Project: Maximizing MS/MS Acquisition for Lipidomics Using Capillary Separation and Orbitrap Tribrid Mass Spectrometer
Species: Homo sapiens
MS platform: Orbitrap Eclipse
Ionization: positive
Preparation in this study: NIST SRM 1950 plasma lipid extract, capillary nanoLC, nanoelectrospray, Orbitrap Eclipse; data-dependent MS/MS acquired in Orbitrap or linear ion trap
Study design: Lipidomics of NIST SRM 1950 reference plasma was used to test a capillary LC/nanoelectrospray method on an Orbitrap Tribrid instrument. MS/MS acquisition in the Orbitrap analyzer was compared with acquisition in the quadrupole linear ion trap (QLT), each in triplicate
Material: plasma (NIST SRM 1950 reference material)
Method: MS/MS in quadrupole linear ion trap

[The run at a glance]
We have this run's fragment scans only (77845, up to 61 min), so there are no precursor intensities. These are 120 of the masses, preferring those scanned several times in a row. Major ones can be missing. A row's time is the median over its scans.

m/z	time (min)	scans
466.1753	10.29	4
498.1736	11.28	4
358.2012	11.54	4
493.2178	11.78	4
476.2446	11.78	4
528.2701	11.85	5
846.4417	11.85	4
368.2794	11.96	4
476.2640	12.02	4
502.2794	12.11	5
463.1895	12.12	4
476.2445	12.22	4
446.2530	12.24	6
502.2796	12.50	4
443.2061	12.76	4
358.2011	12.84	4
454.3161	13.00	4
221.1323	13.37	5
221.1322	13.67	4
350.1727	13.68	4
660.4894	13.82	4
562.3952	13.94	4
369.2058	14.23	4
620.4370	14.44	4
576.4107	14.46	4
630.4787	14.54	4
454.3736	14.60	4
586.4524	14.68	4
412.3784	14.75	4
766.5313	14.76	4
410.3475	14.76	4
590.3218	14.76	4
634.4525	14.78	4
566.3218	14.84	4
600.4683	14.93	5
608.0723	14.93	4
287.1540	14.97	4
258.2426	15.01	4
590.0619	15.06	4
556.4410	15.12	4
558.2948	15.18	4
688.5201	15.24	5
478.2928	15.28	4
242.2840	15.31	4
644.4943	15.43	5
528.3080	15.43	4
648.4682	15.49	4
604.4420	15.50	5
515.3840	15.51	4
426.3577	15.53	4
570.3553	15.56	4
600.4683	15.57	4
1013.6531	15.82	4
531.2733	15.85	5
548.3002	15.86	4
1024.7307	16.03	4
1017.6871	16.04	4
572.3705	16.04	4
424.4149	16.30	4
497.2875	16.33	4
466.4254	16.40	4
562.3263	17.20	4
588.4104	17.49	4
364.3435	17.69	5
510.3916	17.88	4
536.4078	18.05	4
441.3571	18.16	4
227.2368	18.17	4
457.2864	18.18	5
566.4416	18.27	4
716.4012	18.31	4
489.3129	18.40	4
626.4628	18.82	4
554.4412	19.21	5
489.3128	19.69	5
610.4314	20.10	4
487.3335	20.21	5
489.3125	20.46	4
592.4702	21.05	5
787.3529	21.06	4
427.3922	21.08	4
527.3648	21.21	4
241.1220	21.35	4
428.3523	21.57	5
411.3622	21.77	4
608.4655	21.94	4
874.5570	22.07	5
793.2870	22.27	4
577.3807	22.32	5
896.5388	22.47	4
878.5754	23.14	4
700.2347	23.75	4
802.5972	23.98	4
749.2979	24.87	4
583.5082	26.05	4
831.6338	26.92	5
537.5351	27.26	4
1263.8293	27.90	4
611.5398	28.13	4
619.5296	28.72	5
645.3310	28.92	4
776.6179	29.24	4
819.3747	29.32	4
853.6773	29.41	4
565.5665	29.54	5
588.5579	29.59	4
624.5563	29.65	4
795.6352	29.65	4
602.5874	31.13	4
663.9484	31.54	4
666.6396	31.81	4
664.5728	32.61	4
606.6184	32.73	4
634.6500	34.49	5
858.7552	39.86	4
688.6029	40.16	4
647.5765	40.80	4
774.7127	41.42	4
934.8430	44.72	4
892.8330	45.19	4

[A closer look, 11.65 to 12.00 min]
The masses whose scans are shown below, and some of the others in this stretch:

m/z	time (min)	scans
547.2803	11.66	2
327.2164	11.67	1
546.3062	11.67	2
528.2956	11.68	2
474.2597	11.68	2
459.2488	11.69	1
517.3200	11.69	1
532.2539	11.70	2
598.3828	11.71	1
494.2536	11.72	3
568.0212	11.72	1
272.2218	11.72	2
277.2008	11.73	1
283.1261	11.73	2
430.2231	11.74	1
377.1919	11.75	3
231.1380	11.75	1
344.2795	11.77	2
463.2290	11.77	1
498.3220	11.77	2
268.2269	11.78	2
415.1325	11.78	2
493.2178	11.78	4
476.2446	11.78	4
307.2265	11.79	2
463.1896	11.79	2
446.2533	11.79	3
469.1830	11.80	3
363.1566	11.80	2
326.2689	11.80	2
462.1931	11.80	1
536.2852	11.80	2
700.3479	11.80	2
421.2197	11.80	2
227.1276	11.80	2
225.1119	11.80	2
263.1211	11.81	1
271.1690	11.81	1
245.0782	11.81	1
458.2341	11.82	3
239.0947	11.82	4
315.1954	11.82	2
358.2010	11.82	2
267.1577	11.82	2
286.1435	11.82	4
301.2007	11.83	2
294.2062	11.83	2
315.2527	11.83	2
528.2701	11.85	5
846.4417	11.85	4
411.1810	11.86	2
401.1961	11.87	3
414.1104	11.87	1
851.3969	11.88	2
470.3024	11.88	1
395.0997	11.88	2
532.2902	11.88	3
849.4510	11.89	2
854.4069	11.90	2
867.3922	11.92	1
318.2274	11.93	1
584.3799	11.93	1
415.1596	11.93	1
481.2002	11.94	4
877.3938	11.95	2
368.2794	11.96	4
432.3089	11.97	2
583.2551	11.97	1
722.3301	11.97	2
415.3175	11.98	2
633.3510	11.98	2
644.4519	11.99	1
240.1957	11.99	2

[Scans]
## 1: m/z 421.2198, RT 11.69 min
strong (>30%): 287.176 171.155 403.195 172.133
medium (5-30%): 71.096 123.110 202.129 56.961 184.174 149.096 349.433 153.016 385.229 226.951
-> No confident formula. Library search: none.

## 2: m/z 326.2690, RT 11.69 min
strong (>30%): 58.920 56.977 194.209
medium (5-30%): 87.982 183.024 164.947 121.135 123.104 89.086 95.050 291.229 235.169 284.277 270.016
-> Tentative composition C19H36NO3+. A better scan would help confirm this. Some main peaks are unassigned, so the spectrum may be mixed.

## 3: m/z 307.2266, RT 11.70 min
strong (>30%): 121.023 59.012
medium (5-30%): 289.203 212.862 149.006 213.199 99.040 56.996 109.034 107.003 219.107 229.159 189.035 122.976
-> Tentative composition C19H31O3+.

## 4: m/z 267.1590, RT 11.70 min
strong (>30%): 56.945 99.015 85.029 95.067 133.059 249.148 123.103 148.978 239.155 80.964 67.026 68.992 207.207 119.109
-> Neutral losses: H2O to 249.148. No confident formula. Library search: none.

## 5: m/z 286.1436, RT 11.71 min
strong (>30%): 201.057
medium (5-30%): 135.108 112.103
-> The ion is C17H20NO3+.

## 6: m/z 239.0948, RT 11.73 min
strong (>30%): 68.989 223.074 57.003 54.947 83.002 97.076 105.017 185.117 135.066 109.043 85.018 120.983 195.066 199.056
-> No confident formula. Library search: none.

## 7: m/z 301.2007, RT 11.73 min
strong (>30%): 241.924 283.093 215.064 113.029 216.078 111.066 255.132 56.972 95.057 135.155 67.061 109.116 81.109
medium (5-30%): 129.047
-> No confident formula. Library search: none.

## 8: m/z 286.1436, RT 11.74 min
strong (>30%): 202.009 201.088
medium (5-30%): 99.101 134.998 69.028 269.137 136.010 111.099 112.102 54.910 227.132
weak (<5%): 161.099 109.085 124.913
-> The ion is C17H20NO3+. A better scan would help confirm this. Some main peaks are unassigned, so the spectrum may be mixed.

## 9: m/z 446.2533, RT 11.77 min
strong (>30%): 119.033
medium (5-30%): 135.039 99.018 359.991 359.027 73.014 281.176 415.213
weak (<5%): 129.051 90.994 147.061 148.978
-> C25H36NO6+; most likely C25H32O6 as [M+NH4]+. No structure assigned. A better scan would help confirm this. Estimated probability 0.83.
Candidates for C25H32O6 [M+NH4]+, with the chance of each:
  Cc1ccc(C2OC(C(O)CO)C3OC(c4ccc(C)c(C)c4)OC(C)C3O2)cc1C 12%
  Cc1ccc(C2OC3COC(c4ccc(C(C)C)cc4)OC3C(C(O)CO)O2)cc1C 8%
  Cc1ccc(C2OCC3OC(c4ccc(C(C)C)cc4)OC(C(O)CO)C3O2)cc1C 5%
  none of these 75%
Peaks:
  119.033 C4H7O4+

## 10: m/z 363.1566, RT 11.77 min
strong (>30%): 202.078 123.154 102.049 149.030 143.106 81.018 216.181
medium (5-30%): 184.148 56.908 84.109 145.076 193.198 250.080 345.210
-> Tentative composition C21H24NaO4+. A better scan would help confirm this. Some main peaks are unassigned, so the spectrum may be mixed.

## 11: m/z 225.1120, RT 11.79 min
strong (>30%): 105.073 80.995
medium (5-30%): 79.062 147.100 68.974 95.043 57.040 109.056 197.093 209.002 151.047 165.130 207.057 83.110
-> The ion is C12H17O4+. A better scan would help confirm this.

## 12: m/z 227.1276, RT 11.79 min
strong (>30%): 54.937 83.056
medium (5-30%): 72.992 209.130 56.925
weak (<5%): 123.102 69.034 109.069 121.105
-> Tentative composition C12H19O4+. Some main peaks are unassigned, so the spectrum may be mixed.

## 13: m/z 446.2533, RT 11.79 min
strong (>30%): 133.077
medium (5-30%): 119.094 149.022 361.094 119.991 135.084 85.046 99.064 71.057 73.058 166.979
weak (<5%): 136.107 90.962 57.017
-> The ion is C25H36NO6+. A better scan would help confirm this. Some main peaks are unassigned, so the spectrum may be mixed.

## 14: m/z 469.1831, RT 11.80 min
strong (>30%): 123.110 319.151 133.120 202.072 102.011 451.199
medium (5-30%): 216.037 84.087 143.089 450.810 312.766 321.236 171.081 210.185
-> Tentative composition C24H30NaO8+. This ion alone may not settle the call.

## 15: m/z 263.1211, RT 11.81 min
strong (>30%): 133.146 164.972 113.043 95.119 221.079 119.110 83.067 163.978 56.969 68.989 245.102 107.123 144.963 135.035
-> No confident formula. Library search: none.

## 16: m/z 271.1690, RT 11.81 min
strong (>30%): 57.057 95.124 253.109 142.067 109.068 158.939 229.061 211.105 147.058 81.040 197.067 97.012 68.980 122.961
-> No confident formula. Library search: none.

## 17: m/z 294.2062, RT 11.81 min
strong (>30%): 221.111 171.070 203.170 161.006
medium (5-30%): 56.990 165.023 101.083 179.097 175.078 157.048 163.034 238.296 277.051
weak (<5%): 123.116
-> C17H28NO3+; most likely C17H27NO3 as [M+H]+. No structure assigned. Some main peaks are unassigned, so the spectrum may be mixed.

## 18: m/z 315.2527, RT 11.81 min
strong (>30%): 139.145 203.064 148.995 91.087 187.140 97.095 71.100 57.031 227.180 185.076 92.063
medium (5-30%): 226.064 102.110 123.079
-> The ion is C18H35O4+. A better scan would help confirm this. Some main peaks are unassigned, so the spectrum may be mixed.

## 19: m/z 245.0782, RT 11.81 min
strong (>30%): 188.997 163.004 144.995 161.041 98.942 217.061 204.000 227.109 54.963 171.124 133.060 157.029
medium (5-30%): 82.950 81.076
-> Tentative composition C12H14NaO4+. Some main peaks are unassigned, so the spectrum may be mixed.

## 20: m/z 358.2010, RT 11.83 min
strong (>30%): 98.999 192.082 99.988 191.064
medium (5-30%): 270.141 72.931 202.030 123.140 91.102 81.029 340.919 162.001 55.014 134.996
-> Tentative composition C21H28NO4+. Some main peaks are unassigned, so the spectrum may be mixed.

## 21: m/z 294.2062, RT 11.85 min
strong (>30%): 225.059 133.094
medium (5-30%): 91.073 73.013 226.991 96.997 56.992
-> Tentative composition C17H28NO3+. Some main peaks are unassigned, so the spectrum may be mixed.

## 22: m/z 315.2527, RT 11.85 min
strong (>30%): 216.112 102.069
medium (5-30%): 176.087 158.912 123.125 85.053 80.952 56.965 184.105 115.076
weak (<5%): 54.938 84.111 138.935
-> The ion is C18H35O4+. A better scan would help confirm this. Some main peaks are unassigned, so the spectrum may be mixed.

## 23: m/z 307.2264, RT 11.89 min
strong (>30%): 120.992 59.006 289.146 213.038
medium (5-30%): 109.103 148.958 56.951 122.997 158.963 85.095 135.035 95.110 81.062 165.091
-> Tentative composition C19H31O3+.

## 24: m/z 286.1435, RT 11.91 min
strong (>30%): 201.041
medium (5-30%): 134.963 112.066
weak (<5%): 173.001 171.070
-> Tentative composition C17H20NO3+. Estimated probability 0.65.
Peaks:
  201.041 C11H7NO3+•

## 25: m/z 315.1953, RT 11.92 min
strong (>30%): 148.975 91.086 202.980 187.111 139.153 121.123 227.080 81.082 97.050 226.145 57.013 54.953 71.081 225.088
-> No confident formula. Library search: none.

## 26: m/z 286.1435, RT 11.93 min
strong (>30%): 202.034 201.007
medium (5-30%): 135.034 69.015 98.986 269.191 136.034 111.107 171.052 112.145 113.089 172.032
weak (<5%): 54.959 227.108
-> Tentative composition C17H20NO3+. A better scan would help confirm this. Some main peaks are unassigned, so the spectrum may be mixed.

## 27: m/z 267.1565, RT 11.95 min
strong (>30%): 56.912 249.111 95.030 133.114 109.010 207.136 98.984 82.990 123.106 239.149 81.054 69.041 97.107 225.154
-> No confident formula. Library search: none.

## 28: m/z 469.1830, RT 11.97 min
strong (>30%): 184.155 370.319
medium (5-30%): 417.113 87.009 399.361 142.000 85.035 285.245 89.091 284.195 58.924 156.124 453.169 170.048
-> Tentative composition C24H30NaO8+. This ion alone may not settle the call. Some main peaks are unassigned, so the spectrum may be mixed.

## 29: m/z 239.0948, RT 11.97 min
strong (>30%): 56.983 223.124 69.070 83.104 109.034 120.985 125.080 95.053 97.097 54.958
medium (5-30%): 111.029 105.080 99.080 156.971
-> No confident formula. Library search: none.

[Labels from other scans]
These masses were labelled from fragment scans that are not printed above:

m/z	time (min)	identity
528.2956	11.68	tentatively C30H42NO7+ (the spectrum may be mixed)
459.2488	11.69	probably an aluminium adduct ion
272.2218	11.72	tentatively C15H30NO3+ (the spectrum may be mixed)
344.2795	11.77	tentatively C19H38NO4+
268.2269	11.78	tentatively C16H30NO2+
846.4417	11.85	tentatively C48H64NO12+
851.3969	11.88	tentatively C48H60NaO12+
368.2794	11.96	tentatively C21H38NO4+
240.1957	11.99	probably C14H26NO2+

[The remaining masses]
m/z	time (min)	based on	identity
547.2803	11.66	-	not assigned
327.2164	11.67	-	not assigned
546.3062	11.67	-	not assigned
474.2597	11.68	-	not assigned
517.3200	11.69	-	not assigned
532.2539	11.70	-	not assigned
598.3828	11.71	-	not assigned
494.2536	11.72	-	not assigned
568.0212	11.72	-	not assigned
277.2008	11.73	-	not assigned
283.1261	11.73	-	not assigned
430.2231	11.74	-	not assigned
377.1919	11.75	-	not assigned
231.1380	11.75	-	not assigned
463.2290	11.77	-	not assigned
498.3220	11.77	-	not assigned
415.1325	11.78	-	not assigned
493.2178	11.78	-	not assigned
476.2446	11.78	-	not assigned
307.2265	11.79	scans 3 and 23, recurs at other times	tentatively C19H31O3+ (perhaps background, or a peak's tail)
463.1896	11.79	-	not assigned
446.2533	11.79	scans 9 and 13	probably C25H32O6 [M+NH4]+
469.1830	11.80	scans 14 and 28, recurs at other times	tentatively C24H30NaO8+ (perhaps background, or a peak's tail)
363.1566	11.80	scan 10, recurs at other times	tentatively C21H24NaO4+ (the spectrum may be mixed) (perhaps background, or a peak's tail)
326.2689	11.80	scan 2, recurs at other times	tentatively C19H36NO3+ (the spectrum may be mixed) (perhaps background, or a peak's tail)
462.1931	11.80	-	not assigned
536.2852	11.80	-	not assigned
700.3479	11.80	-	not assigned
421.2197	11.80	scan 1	not assigned
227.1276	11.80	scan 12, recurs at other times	tentatively C12H19O4+ (the spectrum may be mixed) (perhaps background, or a peak's tail)
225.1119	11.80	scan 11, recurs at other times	probably C12H17O4+ (perhaps background, or a peak's tail)
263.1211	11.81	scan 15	not assigned
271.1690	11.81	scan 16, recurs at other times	not assigned (perhaps background, or a peak's tail)
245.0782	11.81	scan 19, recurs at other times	tentatively C12H14NaO4+ (the spectrum may be mixed) (perhaps background, or a peak's tail)
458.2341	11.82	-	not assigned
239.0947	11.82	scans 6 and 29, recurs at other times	not assigned (perhaps background, or a peak's tail)
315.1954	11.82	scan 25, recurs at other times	not assigned (perhaps background, or a peak's tail)
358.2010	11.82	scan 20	tentatively C21H28NO4+ (the spectrum may be mixed)
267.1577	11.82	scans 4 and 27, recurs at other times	not assigned (perhaps background, or a peak's tail)
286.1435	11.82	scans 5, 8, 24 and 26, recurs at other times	probably C17H20NO3+ (perhaps background, or a peak's tail)
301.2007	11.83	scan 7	not assigned
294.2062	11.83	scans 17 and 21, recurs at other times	probably C17H27NO3 [M+H]+ (the spectrum may be mixed) (perhaps background, or a peak's tail)
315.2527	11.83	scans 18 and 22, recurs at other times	probably C18H35O4+ (the spectrum may be mixed) (perhaps background, or a peak's tail)
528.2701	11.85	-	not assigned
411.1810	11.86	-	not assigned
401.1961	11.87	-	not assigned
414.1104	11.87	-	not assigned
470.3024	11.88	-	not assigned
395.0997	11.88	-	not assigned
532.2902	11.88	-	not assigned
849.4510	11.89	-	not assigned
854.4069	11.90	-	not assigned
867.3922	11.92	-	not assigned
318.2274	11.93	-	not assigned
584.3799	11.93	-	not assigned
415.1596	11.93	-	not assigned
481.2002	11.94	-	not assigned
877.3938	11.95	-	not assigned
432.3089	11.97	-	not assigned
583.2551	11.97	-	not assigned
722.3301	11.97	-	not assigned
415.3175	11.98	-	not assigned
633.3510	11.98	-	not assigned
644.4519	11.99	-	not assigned